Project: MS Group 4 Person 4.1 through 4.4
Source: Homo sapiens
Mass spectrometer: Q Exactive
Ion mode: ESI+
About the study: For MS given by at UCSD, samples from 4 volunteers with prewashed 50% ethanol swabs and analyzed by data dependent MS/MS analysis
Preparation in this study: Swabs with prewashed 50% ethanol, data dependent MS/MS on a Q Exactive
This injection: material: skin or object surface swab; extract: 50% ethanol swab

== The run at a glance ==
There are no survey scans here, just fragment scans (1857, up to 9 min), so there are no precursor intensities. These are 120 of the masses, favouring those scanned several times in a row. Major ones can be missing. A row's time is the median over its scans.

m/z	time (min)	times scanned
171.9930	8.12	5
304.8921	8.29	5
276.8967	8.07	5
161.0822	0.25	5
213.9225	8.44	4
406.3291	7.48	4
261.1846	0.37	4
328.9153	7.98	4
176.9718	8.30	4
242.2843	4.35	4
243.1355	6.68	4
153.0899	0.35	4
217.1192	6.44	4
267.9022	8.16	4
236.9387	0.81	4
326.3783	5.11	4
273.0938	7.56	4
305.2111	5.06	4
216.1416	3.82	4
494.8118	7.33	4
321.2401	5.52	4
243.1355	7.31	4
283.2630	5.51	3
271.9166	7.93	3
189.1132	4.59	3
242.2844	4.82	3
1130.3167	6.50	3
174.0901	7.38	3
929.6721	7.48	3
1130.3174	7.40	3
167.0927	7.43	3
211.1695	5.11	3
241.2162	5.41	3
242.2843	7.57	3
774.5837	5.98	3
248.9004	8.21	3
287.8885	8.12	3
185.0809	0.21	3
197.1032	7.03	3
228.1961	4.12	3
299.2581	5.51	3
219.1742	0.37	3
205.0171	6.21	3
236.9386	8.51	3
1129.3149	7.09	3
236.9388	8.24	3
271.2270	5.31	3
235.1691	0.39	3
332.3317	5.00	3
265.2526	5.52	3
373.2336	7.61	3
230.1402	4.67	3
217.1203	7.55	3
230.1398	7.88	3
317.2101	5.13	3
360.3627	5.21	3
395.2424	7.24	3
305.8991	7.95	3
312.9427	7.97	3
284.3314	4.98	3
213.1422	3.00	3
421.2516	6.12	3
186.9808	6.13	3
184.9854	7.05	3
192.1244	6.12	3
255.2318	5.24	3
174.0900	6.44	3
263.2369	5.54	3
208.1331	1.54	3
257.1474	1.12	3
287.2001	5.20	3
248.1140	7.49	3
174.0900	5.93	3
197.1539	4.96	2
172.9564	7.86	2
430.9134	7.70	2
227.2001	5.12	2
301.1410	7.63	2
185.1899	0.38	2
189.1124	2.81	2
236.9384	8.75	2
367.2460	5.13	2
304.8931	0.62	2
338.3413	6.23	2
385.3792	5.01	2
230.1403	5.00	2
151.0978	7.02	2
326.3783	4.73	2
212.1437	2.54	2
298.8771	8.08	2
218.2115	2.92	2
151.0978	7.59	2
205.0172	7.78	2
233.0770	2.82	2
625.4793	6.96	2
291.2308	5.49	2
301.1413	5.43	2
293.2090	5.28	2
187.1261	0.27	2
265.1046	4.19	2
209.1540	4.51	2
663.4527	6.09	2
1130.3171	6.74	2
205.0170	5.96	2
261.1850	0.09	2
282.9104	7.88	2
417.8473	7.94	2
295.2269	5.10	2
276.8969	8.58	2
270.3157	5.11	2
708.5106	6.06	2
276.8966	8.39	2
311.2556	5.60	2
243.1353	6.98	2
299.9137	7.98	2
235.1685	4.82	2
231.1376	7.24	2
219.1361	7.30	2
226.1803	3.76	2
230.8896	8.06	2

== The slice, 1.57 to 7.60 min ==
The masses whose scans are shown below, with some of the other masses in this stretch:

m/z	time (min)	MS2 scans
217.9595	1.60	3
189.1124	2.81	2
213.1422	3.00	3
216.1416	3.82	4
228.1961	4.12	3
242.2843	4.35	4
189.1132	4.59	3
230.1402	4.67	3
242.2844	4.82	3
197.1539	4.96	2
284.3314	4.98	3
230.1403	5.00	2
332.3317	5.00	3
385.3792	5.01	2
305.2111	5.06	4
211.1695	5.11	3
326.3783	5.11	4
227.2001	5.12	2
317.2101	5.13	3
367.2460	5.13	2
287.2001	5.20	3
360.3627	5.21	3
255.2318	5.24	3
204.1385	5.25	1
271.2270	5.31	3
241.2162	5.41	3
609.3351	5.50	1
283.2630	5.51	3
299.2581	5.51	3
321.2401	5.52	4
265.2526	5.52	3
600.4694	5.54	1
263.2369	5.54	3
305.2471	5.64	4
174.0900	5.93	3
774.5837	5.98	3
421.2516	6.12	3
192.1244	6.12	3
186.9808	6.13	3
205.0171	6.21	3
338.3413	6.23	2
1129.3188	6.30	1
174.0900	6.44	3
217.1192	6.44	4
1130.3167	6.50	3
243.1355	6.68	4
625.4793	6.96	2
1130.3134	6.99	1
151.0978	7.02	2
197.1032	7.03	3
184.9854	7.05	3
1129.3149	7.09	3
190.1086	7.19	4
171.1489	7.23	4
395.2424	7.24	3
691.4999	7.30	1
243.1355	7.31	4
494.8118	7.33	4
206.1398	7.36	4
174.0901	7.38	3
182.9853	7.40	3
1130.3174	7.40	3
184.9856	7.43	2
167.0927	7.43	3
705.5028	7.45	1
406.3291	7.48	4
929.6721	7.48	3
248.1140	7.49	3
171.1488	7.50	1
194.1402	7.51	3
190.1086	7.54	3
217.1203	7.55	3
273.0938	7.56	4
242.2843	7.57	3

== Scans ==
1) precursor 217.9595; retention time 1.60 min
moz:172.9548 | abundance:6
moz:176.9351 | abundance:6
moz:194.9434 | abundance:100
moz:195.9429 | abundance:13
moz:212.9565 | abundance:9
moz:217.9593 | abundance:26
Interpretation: Likely inorganic or metal-containing ion. (p = 0.80)

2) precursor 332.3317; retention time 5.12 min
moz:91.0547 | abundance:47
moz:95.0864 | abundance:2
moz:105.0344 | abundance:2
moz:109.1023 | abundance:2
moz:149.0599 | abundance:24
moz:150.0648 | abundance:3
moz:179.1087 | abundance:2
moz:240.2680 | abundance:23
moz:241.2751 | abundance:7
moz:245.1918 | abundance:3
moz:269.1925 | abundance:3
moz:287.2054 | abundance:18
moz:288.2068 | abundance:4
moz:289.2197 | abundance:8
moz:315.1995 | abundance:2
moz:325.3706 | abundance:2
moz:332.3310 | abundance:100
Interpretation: Best ion formula, uncertain: C23H42N+. A better scan would help confirm this.

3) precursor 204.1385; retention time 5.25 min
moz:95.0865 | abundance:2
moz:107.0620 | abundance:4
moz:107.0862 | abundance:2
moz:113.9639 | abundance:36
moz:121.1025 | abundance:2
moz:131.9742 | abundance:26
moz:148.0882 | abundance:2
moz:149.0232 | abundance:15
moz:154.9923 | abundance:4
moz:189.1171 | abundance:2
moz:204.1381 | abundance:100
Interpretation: Best ion formula, uncertain: C13H18NO+. The call may need more than this one scan.

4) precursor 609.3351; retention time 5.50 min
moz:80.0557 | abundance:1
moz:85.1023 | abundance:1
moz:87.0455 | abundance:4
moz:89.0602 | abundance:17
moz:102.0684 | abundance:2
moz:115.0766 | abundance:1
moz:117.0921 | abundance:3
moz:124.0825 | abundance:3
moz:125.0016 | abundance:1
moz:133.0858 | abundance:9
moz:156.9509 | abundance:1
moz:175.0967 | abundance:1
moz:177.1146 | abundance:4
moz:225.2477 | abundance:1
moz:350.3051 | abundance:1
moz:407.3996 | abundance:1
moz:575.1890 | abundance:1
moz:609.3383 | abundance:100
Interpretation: Low-mass fragments fit 117.0921 C6H13O2+, 115.0766 C6H11O2+, 89.0602 C4H9O2+, 85.1023 C6H13+.

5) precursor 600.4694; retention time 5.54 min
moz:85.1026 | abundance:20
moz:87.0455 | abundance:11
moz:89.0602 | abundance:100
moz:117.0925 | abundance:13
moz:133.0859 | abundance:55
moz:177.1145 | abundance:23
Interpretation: Likely formula C30H62O10 ([M+NH4]+, ion C30H66NO10+). (p = 0.91). Likely class: Organooxygen compounds. A better scan would help confirm this.
Peaks:
133.0859 C6H13O3+
117.0925 C6H13O2+
89.0602 C4H9O2+
87.0455 C4H7O2+
85.1026 C6H13+
Candidates for C30H62O10 [M+NH4]+, with the chance of each:
CCCCCCCCCCOCC(C)OCC(C)OCCOCCOCCOCCOCCOCCOCCO (0.46)
Polidocanol, CCCCCCCCCCCCOCCOCCOCCOCCOCCOCCOCCOCCOCCO (0.03)
not listed (0.51)

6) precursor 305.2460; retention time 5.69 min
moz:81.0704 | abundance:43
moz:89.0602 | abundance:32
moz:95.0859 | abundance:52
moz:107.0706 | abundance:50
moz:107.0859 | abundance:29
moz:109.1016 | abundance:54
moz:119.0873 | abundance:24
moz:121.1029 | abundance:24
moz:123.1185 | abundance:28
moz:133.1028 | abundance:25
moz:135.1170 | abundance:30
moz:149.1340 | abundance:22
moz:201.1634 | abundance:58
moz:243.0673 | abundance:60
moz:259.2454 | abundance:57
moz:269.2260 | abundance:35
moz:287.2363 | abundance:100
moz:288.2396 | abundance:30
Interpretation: Losses from the precursor: H2O to 287.2363, 2 H2O to 269.2260. Low-mass fragments fit 135.1170 C10H15+, 109.1016 C8H13+, 107.0859 C8H11+, 95.0859 C7H11+, 89.0602 C4H9O2+, 81.0704 C6H9+.

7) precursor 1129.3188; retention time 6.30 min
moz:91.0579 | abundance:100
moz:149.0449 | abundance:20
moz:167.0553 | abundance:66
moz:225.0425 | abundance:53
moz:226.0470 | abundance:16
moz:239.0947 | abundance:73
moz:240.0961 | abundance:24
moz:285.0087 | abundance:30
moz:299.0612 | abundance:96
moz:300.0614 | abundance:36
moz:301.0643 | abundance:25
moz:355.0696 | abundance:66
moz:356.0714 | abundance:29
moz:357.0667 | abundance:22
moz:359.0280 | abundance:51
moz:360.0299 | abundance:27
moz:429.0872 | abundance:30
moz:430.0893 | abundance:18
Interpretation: Likely siloxane background ion. (p = 0.95)

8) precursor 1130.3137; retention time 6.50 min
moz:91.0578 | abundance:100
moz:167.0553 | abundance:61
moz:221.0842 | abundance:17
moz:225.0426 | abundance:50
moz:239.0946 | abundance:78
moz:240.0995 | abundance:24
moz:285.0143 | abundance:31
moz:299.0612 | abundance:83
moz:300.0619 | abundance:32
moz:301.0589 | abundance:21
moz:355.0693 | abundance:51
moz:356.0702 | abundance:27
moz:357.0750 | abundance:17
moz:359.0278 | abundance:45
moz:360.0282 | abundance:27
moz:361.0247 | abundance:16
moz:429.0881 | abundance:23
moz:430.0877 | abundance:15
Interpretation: Likely siloxane background ion. (p = 0.95)

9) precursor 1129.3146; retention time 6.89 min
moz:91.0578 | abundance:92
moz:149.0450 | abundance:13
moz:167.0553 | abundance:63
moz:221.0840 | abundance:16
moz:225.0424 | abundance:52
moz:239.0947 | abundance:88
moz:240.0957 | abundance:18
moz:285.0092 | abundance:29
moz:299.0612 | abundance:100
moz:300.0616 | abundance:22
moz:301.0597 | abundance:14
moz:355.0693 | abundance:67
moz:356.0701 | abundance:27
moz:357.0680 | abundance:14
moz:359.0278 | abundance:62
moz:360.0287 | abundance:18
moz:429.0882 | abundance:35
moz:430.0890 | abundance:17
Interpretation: Likely siloxane background ion. (p = 0.95)

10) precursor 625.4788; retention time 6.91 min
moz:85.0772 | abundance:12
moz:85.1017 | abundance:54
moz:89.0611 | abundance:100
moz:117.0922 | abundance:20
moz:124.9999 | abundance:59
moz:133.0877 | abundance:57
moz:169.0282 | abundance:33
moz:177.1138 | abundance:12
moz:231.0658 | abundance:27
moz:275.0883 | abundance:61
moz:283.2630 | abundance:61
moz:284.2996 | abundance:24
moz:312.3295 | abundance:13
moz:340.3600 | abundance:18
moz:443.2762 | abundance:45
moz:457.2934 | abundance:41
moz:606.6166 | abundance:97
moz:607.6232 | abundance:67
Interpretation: Low-mass fragments fit 117.0922 C6H13O2+, 85.1017 C6H13+.

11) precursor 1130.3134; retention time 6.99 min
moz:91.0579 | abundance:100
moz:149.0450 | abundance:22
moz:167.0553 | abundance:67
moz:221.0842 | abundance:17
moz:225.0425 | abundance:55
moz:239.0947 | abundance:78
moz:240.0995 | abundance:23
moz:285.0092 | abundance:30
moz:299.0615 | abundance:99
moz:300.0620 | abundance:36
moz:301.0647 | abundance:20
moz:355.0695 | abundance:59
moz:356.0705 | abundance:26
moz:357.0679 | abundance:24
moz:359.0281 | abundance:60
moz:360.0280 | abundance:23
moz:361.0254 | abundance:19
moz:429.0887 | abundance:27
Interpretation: Likely siloxane background ion. (p = 0.95)

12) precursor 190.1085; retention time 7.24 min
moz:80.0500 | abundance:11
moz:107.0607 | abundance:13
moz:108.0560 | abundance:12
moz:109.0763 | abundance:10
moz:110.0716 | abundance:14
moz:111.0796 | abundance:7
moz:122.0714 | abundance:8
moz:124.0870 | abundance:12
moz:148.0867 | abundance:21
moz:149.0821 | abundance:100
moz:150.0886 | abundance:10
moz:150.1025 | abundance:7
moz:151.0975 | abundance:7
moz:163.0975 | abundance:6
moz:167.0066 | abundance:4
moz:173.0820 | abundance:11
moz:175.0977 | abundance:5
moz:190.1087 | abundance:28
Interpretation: The ion is C9H12N5+. A better scan would help confirm this. (p = 0.97).
Peaks:
190.1087 C9H12N5+ precursor
150.1025 C8H12N3+ loss of CN2
149.0821 C7H9N4+ loss of C2H3N
148.0867 C8H10N3+ loss of CH2N2
124.0870 C6H10N3+ loss of C3H2N2
122.0714 C6H8N3+ loss of C3H4N2
110.0716 C5H8N3+ loss of C4H4N2
109.0763 C6H9N2+ loss of C3H3N3
108.0560 C5H6N3+ loss of C4H6N2
107.0607 C6H7N2+ loss of C3H5N3
80.0500 C5H6N+

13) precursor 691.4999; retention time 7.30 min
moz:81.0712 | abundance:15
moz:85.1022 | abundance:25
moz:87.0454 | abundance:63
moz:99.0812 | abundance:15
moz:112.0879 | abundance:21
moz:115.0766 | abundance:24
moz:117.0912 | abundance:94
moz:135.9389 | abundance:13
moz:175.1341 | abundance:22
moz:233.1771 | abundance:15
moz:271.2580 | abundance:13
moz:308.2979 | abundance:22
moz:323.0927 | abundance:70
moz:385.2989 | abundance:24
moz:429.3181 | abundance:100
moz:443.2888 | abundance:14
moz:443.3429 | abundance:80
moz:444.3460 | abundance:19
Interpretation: Low-mass fragments fit 115.0766 C6H11O2+, 99.0812 C6H11O+, 85.1022 C6H13+.

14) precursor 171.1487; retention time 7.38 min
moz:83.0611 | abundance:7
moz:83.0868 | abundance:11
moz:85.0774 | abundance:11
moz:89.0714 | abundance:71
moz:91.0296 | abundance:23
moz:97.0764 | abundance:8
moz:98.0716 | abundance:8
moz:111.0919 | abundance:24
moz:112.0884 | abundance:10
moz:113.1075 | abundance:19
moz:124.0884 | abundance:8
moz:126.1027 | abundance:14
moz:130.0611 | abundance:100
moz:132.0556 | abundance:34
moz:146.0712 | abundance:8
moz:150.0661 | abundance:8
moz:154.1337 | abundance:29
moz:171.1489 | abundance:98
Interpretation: Best ion formula, uncertain: C9H19N2O+. The call may need more than this one scan.

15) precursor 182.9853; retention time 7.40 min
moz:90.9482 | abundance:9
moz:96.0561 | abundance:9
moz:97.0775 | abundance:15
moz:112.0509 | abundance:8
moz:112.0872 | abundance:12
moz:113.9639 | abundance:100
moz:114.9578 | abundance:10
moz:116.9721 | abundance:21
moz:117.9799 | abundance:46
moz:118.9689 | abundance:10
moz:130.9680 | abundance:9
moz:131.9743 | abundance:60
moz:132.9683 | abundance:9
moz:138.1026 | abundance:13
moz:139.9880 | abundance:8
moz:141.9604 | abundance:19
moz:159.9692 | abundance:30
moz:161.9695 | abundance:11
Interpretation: Likely inorganic or metal-containing ion. (p = 0.80)

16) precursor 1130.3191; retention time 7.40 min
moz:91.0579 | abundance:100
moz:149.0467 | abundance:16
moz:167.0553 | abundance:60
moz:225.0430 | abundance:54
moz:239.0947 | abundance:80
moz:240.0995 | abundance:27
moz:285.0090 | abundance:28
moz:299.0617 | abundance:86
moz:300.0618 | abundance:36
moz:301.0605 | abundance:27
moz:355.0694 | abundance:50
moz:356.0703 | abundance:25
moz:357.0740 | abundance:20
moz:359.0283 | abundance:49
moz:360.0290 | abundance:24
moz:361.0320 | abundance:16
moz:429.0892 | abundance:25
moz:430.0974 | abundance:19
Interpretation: Likely siloxane background ion. (p = 0.95)

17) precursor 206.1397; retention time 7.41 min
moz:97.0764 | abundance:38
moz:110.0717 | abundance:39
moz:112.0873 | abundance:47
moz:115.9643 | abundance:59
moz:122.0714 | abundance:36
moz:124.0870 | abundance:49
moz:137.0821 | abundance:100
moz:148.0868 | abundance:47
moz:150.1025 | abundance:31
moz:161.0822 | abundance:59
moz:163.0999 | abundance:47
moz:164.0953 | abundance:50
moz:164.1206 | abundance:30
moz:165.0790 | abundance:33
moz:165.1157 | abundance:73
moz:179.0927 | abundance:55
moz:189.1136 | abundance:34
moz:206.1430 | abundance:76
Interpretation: Losses from the precursor: NH3 to 189.1136, C2H7N to 161.0822. Low-mass fragments fit 124.0870 C6H10N3+, 122.0714 C6H8N3+, 112.0873 C5H10N3+, 110.0717 C5H8N3+, 97.0764 C5H9N2+.

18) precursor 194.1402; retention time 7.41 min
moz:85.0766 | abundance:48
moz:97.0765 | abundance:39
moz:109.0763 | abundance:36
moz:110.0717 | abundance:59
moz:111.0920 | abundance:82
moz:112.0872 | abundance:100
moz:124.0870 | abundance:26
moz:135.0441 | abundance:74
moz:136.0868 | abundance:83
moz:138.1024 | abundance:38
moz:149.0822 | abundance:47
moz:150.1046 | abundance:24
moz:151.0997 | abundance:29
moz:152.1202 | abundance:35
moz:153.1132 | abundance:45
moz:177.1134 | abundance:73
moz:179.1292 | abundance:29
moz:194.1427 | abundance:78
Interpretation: Losses from the precursor: C2H7N to 149.0822. Low-mass fragments fit 124.0870 C6H10N3+, 112.0872 C5H10N3+, 111.0920 C6H11N2+, 110.0717 C5H8N3+, 109.0763 C6H9N2+, 97.0765 C5H9N2+, 85.0766 C4H9N2+.

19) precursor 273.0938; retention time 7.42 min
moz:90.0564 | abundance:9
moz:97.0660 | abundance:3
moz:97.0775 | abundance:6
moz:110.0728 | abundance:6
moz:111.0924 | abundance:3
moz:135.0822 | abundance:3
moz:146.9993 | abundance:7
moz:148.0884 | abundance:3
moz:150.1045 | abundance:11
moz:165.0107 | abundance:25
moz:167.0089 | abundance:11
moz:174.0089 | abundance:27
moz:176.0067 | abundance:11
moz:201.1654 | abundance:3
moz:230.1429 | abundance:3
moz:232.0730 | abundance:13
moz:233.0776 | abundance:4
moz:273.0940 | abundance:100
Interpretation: Low-mass fragments fit 97.0660 C6H9O+.

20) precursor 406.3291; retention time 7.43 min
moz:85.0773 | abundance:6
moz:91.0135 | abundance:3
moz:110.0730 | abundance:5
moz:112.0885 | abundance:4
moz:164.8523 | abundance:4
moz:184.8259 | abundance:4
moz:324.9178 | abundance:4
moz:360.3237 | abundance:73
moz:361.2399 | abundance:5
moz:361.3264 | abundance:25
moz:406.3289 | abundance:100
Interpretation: Best ion formula, uncertain: C23H45NNaO3+. A better scan would help confirm this.

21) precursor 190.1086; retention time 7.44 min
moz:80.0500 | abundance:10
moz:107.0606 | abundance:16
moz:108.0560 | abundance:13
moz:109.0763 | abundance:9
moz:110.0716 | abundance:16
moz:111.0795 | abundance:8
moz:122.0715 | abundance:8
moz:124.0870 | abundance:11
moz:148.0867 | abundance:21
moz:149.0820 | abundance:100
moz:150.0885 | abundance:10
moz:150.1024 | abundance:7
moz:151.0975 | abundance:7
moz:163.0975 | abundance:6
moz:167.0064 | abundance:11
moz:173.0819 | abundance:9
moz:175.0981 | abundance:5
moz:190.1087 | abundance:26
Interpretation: The ion is C9H12N5+. A better scan would help confirm this. (p = 0.97).
Peaks:
190.1087 C9H12N5+ precursor
150.1024 C8H12N3+ loss of CN2
149.0820 C7H9N4+ loss of C2H3N
148.0867 C8H10N3+ loss of CH2N2
124.0870 C6H10N3+ loss of C3H2N2
122.0715 C6H8N3+ loss of C3H4N2
110.0716 C5H8N3+ loss of C4H4N2
109.0763 C6H9N2+ loss of C3H3N3
108.0560 C5H6N3+ loss of C4H6N2
107.0606 C6H7N2+ loss of C3H5N3
80.0500 C5H6N+

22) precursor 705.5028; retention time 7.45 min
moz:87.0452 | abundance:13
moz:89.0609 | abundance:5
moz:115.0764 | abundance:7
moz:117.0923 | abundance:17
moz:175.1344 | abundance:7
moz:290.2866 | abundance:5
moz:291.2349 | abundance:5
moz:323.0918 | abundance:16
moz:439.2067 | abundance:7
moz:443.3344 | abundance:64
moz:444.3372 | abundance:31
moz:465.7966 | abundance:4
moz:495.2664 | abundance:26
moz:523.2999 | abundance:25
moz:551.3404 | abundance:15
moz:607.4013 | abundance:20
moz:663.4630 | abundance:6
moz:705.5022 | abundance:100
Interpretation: Low-mass fragments fit 117.0923 C6H13O2+, 115.0764 C6H11O2+, 89.0609 C4H9O2+, 87.0452 C4H7O2+.

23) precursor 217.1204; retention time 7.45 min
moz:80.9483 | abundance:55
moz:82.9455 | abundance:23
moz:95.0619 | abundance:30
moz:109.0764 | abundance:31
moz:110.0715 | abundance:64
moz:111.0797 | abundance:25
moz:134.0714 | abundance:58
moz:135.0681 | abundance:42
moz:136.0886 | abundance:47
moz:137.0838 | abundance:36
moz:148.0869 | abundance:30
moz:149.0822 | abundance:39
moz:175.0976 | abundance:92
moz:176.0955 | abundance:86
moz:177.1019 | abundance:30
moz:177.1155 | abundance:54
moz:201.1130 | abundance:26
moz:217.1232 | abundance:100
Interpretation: Low-mass fragments fit 134.0714 C7H8N3+, 110.0715 C5H8N3+, 109.0764 C6H9N2+.

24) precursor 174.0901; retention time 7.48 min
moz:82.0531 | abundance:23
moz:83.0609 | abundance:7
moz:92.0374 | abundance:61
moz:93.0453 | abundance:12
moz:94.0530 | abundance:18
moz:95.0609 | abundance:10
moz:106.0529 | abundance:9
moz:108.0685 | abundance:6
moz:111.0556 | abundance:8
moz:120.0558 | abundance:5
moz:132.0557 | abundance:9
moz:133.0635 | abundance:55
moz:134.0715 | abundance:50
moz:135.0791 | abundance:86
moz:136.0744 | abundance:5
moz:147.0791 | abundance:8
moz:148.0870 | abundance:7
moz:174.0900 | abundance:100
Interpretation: Low-mass fragments fit 134.0715 C7H8N3+, 132.0557 C7H6N3+, 120.0558 C6H6N3+, 95.0609 C5H7N2+.

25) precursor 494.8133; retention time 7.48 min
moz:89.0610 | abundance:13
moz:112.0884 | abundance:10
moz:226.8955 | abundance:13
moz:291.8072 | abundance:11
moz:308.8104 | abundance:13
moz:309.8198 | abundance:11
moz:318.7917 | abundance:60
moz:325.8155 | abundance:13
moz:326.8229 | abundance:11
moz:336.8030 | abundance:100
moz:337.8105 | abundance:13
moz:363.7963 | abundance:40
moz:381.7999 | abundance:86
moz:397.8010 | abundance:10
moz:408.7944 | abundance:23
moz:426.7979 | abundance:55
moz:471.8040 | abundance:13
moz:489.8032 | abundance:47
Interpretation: Likely inorganic or metal-containing ion. (p = 0.80)

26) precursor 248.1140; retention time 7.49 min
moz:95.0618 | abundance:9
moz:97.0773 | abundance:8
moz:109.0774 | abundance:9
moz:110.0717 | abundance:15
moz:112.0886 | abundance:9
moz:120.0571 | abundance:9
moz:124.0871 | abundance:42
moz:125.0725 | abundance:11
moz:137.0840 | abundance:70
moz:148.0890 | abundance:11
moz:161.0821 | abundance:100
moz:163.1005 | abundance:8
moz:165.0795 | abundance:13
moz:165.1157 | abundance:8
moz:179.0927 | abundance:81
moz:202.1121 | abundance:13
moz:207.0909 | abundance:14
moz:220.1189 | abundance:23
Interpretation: Low-mass fragments fit 124.0871 C6H10N3+, 110.0717 C5H8N3+.

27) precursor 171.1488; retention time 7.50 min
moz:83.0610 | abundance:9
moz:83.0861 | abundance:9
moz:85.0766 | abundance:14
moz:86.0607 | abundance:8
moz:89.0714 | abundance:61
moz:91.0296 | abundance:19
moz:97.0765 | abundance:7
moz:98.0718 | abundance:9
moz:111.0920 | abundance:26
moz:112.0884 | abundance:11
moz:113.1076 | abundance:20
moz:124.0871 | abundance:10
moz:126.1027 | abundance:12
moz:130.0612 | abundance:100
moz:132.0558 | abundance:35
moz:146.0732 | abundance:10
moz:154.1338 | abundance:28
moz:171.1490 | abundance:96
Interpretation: Best ion formula, uncertain: C9H19N2O+. The call may need more than this one scan.

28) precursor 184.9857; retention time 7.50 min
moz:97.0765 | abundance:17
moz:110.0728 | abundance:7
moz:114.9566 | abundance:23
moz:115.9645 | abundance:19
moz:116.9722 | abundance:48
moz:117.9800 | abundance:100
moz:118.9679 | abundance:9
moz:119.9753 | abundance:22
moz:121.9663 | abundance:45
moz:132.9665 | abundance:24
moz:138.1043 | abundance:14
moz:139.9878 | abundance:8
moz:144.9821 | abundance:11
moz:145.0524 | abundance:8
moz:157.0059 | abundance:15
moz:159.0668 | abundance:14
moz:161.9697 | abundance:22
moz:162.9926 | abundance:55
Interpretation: Likely inorganic or metal-containing ion. (p = 0.80)

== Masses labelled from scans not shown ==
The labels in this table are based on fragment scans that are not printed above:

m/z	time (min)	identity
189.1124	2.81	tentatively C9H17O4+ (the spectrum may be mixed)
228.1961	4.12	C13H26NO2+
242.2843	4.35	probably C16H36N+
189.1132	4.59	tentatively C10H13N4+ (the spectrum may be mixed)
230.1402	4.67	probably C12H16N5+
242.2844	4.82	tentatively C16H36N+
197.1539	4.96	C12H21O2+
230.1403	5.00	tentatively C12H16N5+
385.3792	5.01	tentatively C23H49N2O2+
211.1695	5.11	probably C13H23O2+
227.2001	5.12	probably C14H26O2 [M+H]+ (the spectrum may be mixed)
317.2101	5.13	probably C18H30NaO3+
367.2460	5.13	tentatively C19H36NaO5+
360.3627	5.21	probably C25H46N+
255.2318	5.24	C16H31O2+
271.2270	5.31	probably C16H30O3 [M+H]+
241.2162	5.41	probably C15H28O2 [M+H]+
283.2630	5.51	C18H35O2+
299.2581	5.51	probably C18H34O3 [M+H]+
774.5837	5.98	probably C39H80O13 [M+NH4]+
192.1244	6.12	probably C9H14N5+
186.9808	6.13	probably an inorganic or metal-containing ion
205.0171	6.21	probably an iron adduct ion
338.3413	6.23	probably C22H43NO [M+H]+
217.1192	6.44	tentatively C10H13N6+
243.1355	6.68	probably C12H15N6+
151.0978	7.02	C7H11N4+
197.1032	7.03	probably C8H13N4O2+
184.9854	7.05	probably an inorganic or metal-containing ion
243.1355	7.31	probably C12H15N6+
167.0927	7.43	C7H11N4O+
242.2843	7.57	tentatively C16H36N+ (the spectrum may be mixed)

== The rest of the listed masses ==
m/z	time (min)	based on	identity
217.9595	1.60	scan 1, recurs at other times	probably an inorganic or metal-containing ion (perhaps background, or a peak's tail)
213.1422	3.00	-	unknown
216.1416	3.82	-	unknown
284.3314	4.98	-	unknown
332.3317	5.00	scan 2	tentatively C23H42N+
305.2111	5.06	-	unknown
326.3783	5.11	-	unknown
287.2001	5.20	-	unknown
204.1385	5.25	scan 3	tentatively C13H18NO+
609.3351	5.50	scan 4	unknown
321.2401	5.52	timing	probably [M+Na]+ of the molecule that gives 299.2581 (C18H34O3)
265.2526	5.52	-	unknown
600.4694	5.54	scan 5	probably C30H62O10 [M+NH4]+
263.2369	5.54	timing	probably [M+H-2H2O]+ of the molecule that gives 299.2581 (C18H34O3)
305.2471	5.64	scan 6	unknown
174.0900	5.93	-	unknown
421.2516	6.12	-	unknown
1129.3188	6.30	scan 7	probably a siloxane background ion
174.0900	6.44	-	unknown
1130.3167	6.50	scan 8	probably a siloxane background ion
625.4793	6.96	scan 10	unknown
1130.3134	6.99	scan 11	probably a siloxane background ion
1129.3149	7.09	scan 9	probably a siloxane background ion
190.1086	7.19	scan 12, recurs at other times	probably C9H12N5+ (perhaps background, or a peak's tail)
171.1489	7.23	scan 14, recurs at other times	tentatively C9H19N2O+ (perhaps background, or a peak's tail)
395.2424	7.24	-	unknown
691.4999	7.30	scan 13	unknown
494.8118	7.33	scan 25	probably an inorganic or metal-containing ion
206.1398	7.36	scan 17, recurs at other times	unknown (perhaps background, or a peak's tail)
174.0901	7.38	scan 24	unknown
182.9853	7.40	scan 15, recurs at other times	probably an inorganic or metal-containing ion (perhaps background, or a peak's tail)
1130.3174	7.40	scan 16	probably a siloxane background ion
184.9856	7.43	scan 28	probably an inorganic or metal-containing ion
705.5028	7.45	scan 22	unknown
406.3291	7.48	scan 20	tentatively C23H45NNaO3+
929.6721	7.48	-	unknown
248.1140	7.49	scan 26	unknown
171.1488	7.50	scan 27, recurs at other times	tentatively C9H19N2O+ (perhaps background, or a peak's tail)
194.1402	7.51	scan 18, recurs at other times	unknown (perhaps background, or a peak's tail)
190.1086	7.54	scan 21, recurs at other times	probably C9H12N5+ (perhaps background, or a peak's tail)
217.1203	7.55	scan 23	unknown
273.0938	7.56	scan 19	unknown

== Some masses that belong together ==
- At 5.51 min, 3 masses probably come from one molecule, C18H34O3: 299.2581 [M+H]+, 321.2401 [M+Na]+ and 263.2369 [M+H-2H2O]+.